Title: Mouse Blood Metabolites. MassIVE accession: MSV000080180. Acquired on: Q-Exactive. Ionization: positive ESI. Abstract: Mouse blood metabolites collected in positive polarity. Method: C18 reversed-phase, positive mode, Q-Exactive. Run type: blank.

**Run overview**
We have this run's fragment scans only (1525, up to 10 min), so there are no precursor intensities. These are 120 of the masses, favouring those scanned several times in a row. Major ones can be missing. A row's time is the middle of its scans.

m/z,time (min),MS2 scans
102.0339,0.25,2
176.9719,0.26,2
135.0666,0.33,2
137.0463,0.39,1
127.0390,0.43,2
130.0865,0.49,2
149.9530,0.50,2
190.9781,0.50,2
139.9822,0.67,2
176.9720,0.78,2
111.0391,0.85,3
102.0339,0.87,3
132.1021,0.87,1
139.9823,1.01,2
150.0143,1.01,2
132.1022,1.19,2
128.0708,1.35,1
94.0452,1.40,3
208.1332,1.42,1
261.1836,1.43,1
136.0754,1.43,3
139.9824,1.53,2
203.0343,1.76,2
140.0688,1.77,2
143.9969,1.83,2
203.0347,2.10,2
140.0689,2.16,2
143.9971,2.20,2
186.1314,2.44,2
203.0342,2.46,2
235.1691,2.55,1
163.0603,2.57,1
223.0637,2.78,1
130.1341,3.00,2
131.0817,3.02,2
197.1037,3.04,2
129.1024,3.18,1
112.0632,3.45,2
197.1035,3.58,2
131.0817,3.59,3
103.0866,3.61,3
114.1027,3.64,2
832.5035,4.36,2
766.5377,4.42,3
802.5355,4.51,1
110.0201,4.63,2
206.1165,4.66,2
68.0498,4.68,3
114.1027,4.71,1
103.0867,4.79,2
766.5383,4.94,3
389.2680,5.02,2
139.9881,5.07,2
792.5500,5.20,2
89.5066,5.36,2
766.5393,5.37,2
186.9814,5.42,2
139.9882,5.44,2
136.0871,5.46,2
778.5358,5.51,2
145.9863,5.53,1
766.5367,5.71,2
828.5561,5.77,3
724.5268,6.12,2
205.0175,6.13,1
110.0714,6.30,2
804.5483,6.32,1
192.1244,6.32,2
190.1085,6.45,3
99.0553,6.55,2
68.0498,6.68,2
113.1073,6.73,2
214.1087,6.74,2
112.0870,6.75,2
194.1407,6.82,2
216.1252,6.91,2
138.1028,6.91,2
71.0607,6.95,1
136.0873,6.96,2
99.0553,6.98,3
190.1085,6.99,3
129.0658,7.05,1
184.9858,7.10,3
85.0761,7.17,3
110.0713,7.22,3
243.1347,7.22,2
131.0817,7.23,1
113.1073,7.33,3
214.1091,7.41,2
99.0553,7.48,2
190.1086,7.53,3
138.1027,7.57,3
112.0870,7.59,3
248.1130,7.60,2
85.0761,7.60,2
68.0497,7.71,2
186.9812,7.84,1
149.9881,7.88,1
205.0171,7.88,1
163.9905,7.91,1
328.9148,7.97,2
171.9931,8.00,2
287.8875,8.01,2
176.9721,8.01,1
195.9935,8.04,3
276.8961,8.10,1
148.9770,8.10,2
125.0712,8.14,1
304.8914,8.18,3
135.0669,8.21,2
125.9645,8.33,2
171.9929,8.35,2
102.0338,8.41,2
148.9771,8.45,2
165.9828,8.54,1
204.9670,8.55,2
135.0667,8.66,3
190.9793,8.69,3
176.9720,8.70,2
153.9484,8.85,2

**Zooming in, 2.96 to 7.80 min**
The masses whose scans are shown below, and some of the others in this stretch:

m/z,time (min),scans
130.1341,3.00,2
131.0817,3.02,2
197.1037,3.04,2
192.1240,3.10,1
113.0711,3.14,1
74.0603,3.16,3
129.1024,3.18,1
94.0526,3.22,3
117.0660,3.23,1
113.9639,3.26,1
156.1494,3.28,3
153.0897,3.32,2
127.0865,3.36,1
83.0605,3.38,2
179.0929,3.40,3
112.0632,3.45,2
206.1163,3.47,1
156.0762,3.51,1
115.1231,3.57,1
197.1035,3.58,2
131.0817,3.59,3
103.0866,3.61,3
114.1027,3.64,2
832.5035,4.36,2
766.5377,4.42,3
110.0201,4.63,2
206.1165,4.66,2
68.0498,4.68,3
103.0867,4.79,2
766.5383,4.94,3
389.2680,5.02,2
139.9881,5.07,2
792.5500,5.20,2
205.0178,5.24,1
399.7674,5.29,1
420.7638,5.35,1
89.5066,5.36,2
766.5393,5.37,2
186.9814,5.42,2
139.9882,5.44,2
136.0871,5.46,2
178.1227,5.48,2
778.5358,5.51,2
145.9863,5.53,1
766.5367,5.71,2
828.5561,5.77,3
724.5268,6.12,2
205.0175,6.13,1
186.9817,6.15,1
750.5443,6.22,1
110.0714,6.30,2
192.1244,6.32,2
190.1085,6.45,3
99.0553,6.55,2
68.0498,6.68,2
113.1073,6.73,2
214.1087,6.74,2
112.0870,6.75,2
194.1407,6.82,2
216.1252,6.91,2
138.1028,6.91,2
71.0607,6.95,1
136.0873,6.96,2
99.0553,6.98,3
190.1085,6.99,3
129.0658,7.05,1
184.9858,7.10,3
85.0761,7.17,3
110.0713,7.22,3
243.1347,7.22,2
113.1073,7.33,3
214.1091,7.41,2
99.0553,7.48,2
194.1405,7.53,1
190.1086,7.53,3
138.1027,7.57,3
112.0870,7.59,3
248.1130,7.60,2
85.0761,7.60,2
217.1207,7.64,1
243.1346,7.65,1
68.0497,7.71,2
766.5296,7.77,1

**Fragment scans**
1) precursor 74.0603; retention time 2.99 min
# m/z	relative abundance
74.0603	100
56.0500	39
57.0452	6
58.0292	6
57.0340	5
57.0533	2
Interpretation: Assigned product ions: 58.0292 C2H4NO+, 56.0500 C3H6N+. Ion C3H8NO+, likely [M+H]+ of C3H7NO; structure open. (p = 0.96).
Candidates for C3H7NO [M+H]+, with the chance of each:
- Aminoacetone, CC(=O)CN: 0.24
- Acetone oxime, CC(C)=NO: 0.06
- N-Methylacetamide, CNC(C)=O: 0.03
- 3-Aminopropanal, NCCC=O: 0.03
- none of these: 0.64

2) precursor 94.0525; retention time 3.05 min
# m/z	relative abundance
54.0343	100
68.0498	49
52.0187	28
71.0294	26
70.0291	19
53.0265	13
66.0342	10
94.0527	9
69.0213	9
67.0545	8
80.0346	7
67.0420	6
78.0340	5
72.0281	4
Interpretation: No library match. No confident formula. Low-mass fragments fit 66.0342 C4H4N+, 54.0343 C3H4N+, 52.0187 C3H2N+.

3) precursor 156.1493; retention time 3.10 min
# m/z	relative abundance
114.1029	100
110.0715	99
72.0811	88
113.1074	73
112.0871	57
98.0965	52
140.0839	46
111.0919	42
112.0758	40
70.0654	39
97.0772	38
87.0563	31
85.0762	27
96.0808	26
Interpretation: Fragment formulas: 114.1029 C5H12N3+, 113.1074 C6H13N2+, 72.0811 C4H10N+. Tentative composition C8H18N3+. (p = 0.76)

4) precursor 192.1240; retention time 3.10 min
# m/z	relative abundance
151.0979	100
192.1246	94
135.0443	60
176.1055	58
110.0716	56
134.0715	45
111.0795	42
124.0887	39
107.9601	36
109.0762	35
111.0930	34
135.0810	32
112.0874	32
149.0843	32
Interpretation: Assigned product ions: 151.0979 C7H11N4+, 134.0715 C7H8N3+, 110.0716 C5H8N3+. Tentative composition C9H14N5+. (p = 0.65)

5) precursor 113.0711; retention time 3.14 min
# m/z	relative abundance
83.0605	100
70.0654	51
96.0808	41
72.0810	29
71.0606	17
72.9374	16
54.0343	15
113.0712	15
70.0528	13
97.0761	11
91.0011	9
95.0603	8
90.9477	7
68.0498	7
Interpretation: Assigned ions: 95.0603 C5H7N2+, 83.0605 C4H7N2+, 71.0606 C3H7N2+, 70.0654 C4H8N+, 68.0498 C4H6N+, 54.0343 C3H4N+. Ion C5H9N2O+, likely [M+H]+ of C5H8N2O; structure open. (p = 0.76)

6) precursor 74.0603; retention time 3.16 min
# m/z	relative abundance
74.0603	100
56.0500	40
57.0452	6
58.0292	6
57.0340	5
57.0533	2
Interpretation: Assigned ions: 58.0292 C2H4NO+, 57.0340 C3H5O+, 56.0500 C3H6N+. Ion C3H8NO+, likely [M+H]+ of C3H7NO; structure open. (p = 0.96).
Candidates for C3H7NO [M+H]+, with the chance of each:
- Aminoacetone, CC(=O)CN: 0.42
- Acetone oxime, CC(C)=NO: 0.06
- N-Methylacetamide, CNC(C)=O: 0.03
- 3-Aminopropanal, NCCC=O: 0.03
- none of these: 0.46

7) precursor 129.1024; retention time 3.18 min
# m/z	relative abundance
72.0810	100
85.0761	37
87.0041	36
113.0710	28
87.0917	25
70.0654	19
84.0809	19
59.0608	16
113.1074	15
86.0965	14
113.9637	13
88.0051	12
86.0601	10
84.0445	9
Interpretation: Fragment formulas: 113.0710 C5H9N2O+, 87.0917 C4H11N2+, 85.0761 C4H9N2+, 84.0809 C5H10N+, 72.0810 C4H10N+, 70.0654 C4H8N+. Ion C6H13N2O+, likely [M+H]+ of C6H12N2O; structure open. (p = 0.74)

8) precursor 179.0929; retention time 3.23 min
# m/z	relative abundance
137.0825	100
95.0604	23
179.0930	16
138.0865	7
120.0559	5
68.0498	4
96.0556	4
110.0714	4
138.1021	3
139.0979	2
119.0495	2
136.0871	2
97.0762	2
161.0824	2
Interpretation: Peaks explained: 137.0825 C6H9N4+, 120.0559 C6H6N3+, 95.0604 C5H7N2+. Ion C8H11N4O+, likely [M+H]+ of C8H10N4O; structure open. (p = 0.90)

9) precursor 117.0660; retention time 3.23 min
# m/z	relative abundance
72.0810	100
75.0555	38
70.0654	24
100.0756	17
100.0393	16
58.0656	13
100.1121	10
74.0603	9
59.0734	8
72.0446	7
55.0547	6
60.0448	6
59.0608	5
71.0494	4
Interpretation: Fragment formulas: 100.0393 C4H6NO2+, 75.0555 C2H7N2O+. Ion C4H9N2O2+, likely [M+H]+ of C4H8N2O2; structure open. Some main peaks are unassigned, so the spectrum may be mixed.

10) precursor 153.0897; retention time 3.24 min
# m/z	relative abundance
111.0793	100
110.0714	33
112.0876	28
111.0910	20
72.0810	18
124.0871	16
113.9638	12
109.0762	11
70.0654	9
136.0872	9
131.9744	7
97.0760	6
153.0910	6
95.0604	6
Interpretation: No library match. No confident formula. Neutral losses: C2H2O to 111.0793. Low-mass fragments fit 111.0910 C6H11N2+, 109.0762 C6H9N2+, 97.0760 C5H9N2+, 95.0604 C5H7N2+, 72.0810 C4H10N+.

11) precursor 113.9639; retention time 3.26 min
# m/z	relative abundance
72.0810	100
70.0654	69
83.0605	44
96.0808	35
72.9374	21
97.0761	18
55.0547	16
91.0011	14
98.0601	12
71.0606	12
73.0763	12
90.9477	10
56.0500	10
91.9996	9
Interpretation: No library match. No confident formula.

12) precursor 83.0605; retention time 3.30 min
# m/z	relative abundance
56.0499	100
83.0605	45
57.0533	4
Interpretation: Ion C4H7N2+, likely [M+H]+ of C4H6N2; structure open. (p = 0.95).
Candidates for C4H6N2 [M+H]+, with the chance of each:
- Fomepizole, Cc1cn[nH]c1: 0.39
- 4-methylimidazole, Cc1cnc[nH]1: 0.09
- none of these: 0.52

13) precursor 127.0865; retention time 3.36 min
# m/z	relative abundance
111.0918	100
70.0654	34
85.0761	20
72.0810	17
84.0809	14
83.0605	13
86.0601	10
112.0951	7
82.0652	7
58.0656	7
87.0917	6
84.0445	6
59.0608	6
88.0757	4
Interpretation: Assigned product ions: 86.0601 C4H8NO+, 85.0761 C4H9N2+, 84.0809 C5H10N+, 83.0605 C4H7N2+, 72.0810 C4H10N+, 70.0654 C4H8N+. Composition C6H11N2O+; not identified further.

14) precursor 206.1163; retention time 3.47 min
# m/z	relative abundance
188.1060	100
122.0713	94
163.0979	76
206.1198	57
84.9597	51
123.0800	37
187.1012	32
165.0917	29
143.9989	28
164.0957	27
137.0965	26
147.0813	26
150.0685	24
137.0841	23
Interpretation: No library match. No confident formula. Neutral losses: H2O to 188.1060. Low-mass fragments fit 137.0965 C9H13O+.

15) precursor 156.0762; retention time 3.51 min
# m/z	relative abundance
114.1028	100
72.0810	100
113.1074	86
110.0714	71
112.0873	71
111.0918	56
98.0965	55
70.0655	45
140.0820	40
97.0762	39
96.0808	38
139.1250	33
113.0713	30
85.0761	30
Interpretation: Fragment formulas: 112.0873 C5H10N3+, 110.0714 C5H8N3+, 72.0810 C4H10N+. Tentative composition C6H10N3O2+.

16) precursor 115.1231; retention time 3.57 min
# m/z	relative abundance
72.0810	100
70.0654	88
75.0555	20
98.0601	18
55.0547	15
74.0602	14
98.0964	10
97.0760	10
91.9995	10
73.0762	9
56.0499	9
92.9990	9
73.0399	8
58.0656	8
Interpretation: Fragment formulas: 72.0810 C4H10N+, 70.0654 C4H8N+, 55.0547 C4H7+. Ion C6H15N2+, likely [M+H]+ of C6H14N2; structure open. (p = 0.89)

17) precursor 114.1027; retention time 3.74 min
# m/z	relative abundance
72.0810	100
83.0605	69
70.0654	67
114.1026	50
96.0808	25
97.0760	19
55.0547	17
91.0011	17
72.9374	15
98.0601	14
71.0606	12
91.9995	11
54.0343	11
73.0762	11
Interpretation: Assigned product ions: 97.0760 C5H9N2+, 83.0605 C4H7N2+, 72.0810 C4H10N+, 70.0654 C4H8N+. Ion C5H12N3+, likely [M+H]+ of C5H11N3; structure open. (p = 0.89)

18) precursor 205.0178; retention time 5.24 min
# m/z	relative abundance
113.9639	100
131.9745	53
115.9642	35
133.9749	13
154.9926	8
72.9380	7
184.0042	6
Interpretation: Likely inorganic or metal-containing ion. (p = 0.80)

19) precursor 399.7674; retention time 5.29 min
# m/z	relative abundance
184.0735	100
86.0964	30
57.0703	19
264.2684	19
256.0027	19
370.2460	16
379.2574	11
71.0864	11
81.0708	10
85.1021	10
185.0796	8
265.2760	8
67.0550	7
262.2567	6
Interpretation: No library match. No confident formula. Low-mass fragments fit 86.0964 C5H12N+, 85.1021 C6H13+, 81.0708 C6H9+, 71.0864 C5H11+, 57.0703 C4H9+.

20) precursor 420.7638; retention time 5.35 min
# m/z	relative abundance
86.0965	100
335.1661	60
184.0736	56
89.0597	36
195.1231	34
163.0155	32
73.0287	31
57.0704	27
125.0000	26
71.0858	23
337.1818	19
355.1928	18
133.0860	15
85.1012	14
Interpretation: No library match. No confident formula. Low-mass fragments fit 89.0597 C4H9O2+, 86.0965 C5H12N+, 73.0287 C3H5O2+, 71.0858 C5H11+, 57.0704 C4H9+.

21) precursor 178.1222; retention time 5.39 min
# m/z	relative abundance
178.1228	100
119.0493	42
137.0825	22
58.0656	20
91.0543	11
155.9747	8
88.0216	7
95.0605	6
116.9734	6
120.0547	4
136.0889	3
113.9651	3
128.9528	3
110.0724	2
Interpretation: Peaks explained: 119.0493 C8H7O+, 91.0543 C7H7+, 58.0656 C3H8N+. Ion C11H16NO+, likely [M]+ of C11H16NO; structure open. (p = 0.75).
Candidates for C11H16NO [M]+, with the chance of each:
- (2-formylphenyl)methyl-trimethylazanium, C[N+](C)(C)Cc1ccccc1C=O: 0.34
- trimethyl(phenacyl)azanium, C[N+](C)(C)CC(=O)c1ccccc1: 0.18
- (3-formylphenyl)methyl-trimethylazanium, C[N+](C)(C)Cc1cccc(C=O)c1: 0.16
- (4-formylphenyl)methyl-trimethylazanium, C[N+](C)(C)Cc1ccc(C=O)cc1: 0.05
- none of these: 0.27

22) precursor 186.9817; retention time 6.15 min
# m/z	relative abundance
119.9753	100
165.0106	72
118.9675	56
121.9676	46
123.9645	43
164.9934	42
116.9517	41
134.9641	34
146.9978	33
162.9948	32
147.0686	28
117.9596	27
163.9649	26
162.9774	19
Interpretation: Likely inorganic or metal-containing ion. This scan alone may not settle the call. (p = 0.74)

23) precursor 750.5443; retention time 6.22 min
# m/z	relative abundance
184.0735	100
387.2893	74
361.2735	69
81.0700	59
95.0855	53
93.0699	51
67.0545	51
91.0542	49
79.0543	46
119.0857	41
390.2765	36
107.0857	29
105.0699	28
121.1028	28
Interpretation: Assigned ions: 387.2893 C25H39O3+, 361.2735 C23H37O3+, 184.0735 C5H15NO4P+, 81.0700 C6H9+. Ion C43H77NO7P+, likely [M+H]+ of C43H76NO7P; structure open. (p = 0.97)

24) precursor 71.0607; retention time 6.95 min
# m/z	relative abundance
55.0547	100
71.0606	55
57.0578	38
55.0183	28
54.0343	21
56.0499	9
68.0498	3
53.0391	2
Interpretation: Ion C3H7N2+, likely [M+H]+ of C3H6N2; structure open.

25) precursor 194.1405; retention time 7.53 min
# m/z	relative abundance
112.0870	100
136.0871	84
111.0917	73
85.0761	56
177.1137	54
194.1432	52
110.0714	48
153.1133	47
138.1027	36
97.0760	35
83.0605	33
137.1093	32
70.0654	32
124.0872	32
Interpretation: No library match. Ranked ion formulas (unconfirmed): C9H16N5+, score 0.85. Top candidate: [M+H]+ of C9H15N5. Neutral losses: NH3 to 177.1137. Low-mass fragments fit 153.1133 C7H13N4+, 111.0917 C6H11N2+, 97.0760 C5H9N2+, 85.0761 C4H9N2+, 83.0605 C4H7N2+.

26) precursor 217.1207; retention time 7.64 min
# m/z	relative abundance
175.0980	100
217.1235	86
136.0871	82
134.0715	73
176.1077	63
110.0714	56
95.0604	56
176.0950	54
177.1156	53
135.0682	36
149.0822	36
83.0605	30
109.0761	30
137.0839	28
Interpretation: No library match. No confident formula. Low-mass fragments fit 109.0761 C6H9N2+, 95.0604 C5H7N2+, 83.0605 C4H7N2+.

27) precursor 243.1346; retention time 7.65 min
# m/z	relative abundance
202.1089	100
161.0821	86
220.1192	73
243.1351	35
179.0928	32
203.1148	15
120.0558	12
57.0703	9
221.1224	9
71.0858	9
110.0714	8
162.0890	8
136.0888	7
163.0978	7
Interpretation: Tentative composition C12H15N6+. Another ion of the same compound would help confirm this. (p = 0.87)

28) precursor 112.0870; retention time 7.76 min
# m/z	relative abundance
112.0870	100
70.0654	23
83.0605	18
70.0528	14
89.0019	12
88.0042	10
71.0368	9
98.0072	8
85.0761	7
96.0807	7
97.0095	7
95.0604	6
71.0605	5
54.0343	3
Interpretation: Assigned product ions: 85.0761 C4H9N2+, 83.0605 C4H7N2+, 70.0654 C4H8N+. Ion C5H10N3+, likely [M+H]+ of C5H9N3; structure open. (p = 0.75).
Candidates for C5H9N3 [M+H]+, with the chance of each:
- Betazole, NCCc1ccn[nH]1: 0.04
- 3,5-dimethyl-1,2-dihydro-1,2,4-triazine, CC1=CNNC(C)=N1: 0.03
- 6-methyl-2,3-dihydropyrazin-5-amine, CC1=NCCN=C1N: 0.03
- none of these: 0.90

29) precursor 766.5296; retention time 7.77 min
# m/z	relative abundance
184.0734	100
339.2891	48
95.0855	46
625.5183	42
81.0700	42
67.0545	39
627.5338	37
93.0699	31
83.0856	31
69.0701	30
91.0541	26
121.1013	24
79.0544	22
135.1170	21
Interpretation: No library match. No confident formula. Low-mass fragments fit 95.0855 C7H11+, 93.0699 C7H9+, 83.0856 C6H11+, 81.0700 C6H9+, 67.0545 C5H7+.

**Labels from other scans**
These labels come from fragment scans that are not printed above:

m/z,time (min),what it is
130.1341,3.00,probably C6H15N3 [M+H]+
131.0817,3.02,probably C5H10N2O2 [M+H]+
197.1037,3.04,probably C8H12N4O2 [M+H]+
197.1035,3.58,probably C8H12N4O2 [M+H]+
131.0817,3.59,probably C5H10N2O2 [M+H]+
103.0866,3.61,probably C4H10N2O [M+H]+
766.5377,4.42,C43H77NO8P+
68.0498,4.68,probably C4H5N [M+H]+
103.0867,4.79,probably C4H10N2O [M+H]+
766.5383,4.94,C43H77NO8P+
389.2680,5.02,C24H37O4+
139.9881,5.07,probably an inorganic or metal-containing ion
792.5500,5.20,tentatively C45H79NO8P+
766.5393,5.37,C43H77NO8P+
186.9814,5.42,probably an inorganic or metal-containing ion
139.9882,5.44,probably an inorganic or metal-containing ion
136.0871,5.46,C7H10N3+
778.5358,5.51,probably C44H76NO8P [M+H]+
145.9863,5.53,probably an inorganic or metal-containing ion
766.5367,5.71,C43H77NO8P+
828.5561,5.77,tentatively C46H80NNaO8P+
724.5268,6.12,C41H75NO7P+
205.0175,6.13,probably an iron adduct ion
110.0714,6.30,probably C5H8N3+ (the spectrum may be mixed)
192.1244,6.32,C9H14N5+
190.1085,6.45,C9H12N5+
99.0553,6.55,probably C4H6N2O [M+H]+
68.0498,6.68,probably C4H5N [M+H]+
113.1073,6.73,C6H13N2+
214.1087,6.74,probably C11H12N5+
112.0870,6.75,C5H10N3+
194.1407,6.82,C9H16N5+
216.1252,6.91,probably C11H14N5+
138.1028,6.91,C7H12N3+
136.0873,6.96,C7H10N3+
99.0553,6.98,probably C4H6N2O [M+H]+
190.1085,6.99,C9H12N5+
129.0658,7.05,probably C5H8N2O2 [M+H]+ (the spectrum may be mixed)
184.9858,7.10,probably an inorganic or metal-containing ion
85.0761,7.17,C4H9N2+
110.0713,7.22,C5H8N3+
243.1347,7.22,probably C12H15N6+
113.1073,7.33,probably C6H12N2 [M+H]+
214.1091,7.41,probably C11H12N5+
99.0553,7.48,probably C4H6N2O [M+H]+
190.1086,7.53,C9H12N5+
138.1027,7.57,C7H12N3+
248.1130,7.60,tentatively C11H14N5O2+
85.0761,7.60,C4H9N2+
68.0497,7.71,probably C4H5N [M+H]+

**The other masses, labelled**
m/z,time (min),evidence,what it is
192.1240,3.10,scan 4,tentatively C9H14N5+
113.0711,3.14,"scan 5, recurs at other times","probably C5H8N2O [M+H]+ (perhaps background, or a peak's tail)"
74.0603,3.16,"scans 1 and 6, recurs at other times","probably C3H7NO [M+H]+ (perhaps background, or a peak's tail)"
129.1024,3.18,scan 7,probably C6H12N2O [M+H]+
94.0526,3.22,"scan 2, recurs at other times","unknown (perhaps background, or a peak's tail)"
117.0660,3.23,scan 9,probably C4H8N2O2 [M+H]+ (the spectrum may be mixed)
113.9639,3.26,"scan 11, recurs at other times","unknown (perhaps background, or a peak's tail)"
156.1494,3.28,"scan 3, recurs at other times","tentatively C8H18N3+ (perhaps background, or a peak's tail)"
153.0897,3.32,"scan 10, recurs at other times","unknown (perhaps background, or a peak's tail)"
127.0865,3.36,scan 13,probably C6H11N2O+
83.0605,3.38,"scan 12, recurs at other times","probably C4H6N2 [M+H]+ (perhaps background, or a peak's tail)"
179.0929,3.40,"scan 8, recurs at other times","probably C8H10N4O [M+H]+ (perhaps background, or a peak's tail)"
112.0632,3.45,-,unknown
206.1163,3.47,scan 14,unknown
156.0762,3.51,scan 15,tentatively C6H10N3O2+
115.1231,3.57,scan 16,probably C6H14N2 [M+H]+
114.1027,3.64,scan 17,probably C5H11N3 [M+H]+
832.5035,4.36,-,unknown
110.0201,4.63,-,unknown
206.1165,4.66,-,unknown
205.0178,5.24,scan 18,probably an inorganic or metal-containing ion
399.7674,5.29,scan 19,unknown
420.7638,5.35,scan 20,unknown
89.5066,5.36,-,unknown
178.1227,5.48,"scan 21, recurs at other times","probably C11H16NO [M]+ (perhaps background, or a peak's tail)"
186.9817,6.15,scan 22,probably an inorganic or metal-containing ion
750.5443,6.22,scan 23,probably C43H76NO7P [M+H]+
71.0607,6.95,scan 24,probably C3H6N2 [M+H]+
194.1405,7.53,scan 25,unknown
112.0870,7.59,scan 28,probably C5H9N3 [M+H]+
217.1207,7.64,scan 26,unknown
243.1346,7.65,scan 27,tentatively C12H15N6+
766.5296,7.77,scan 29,unknown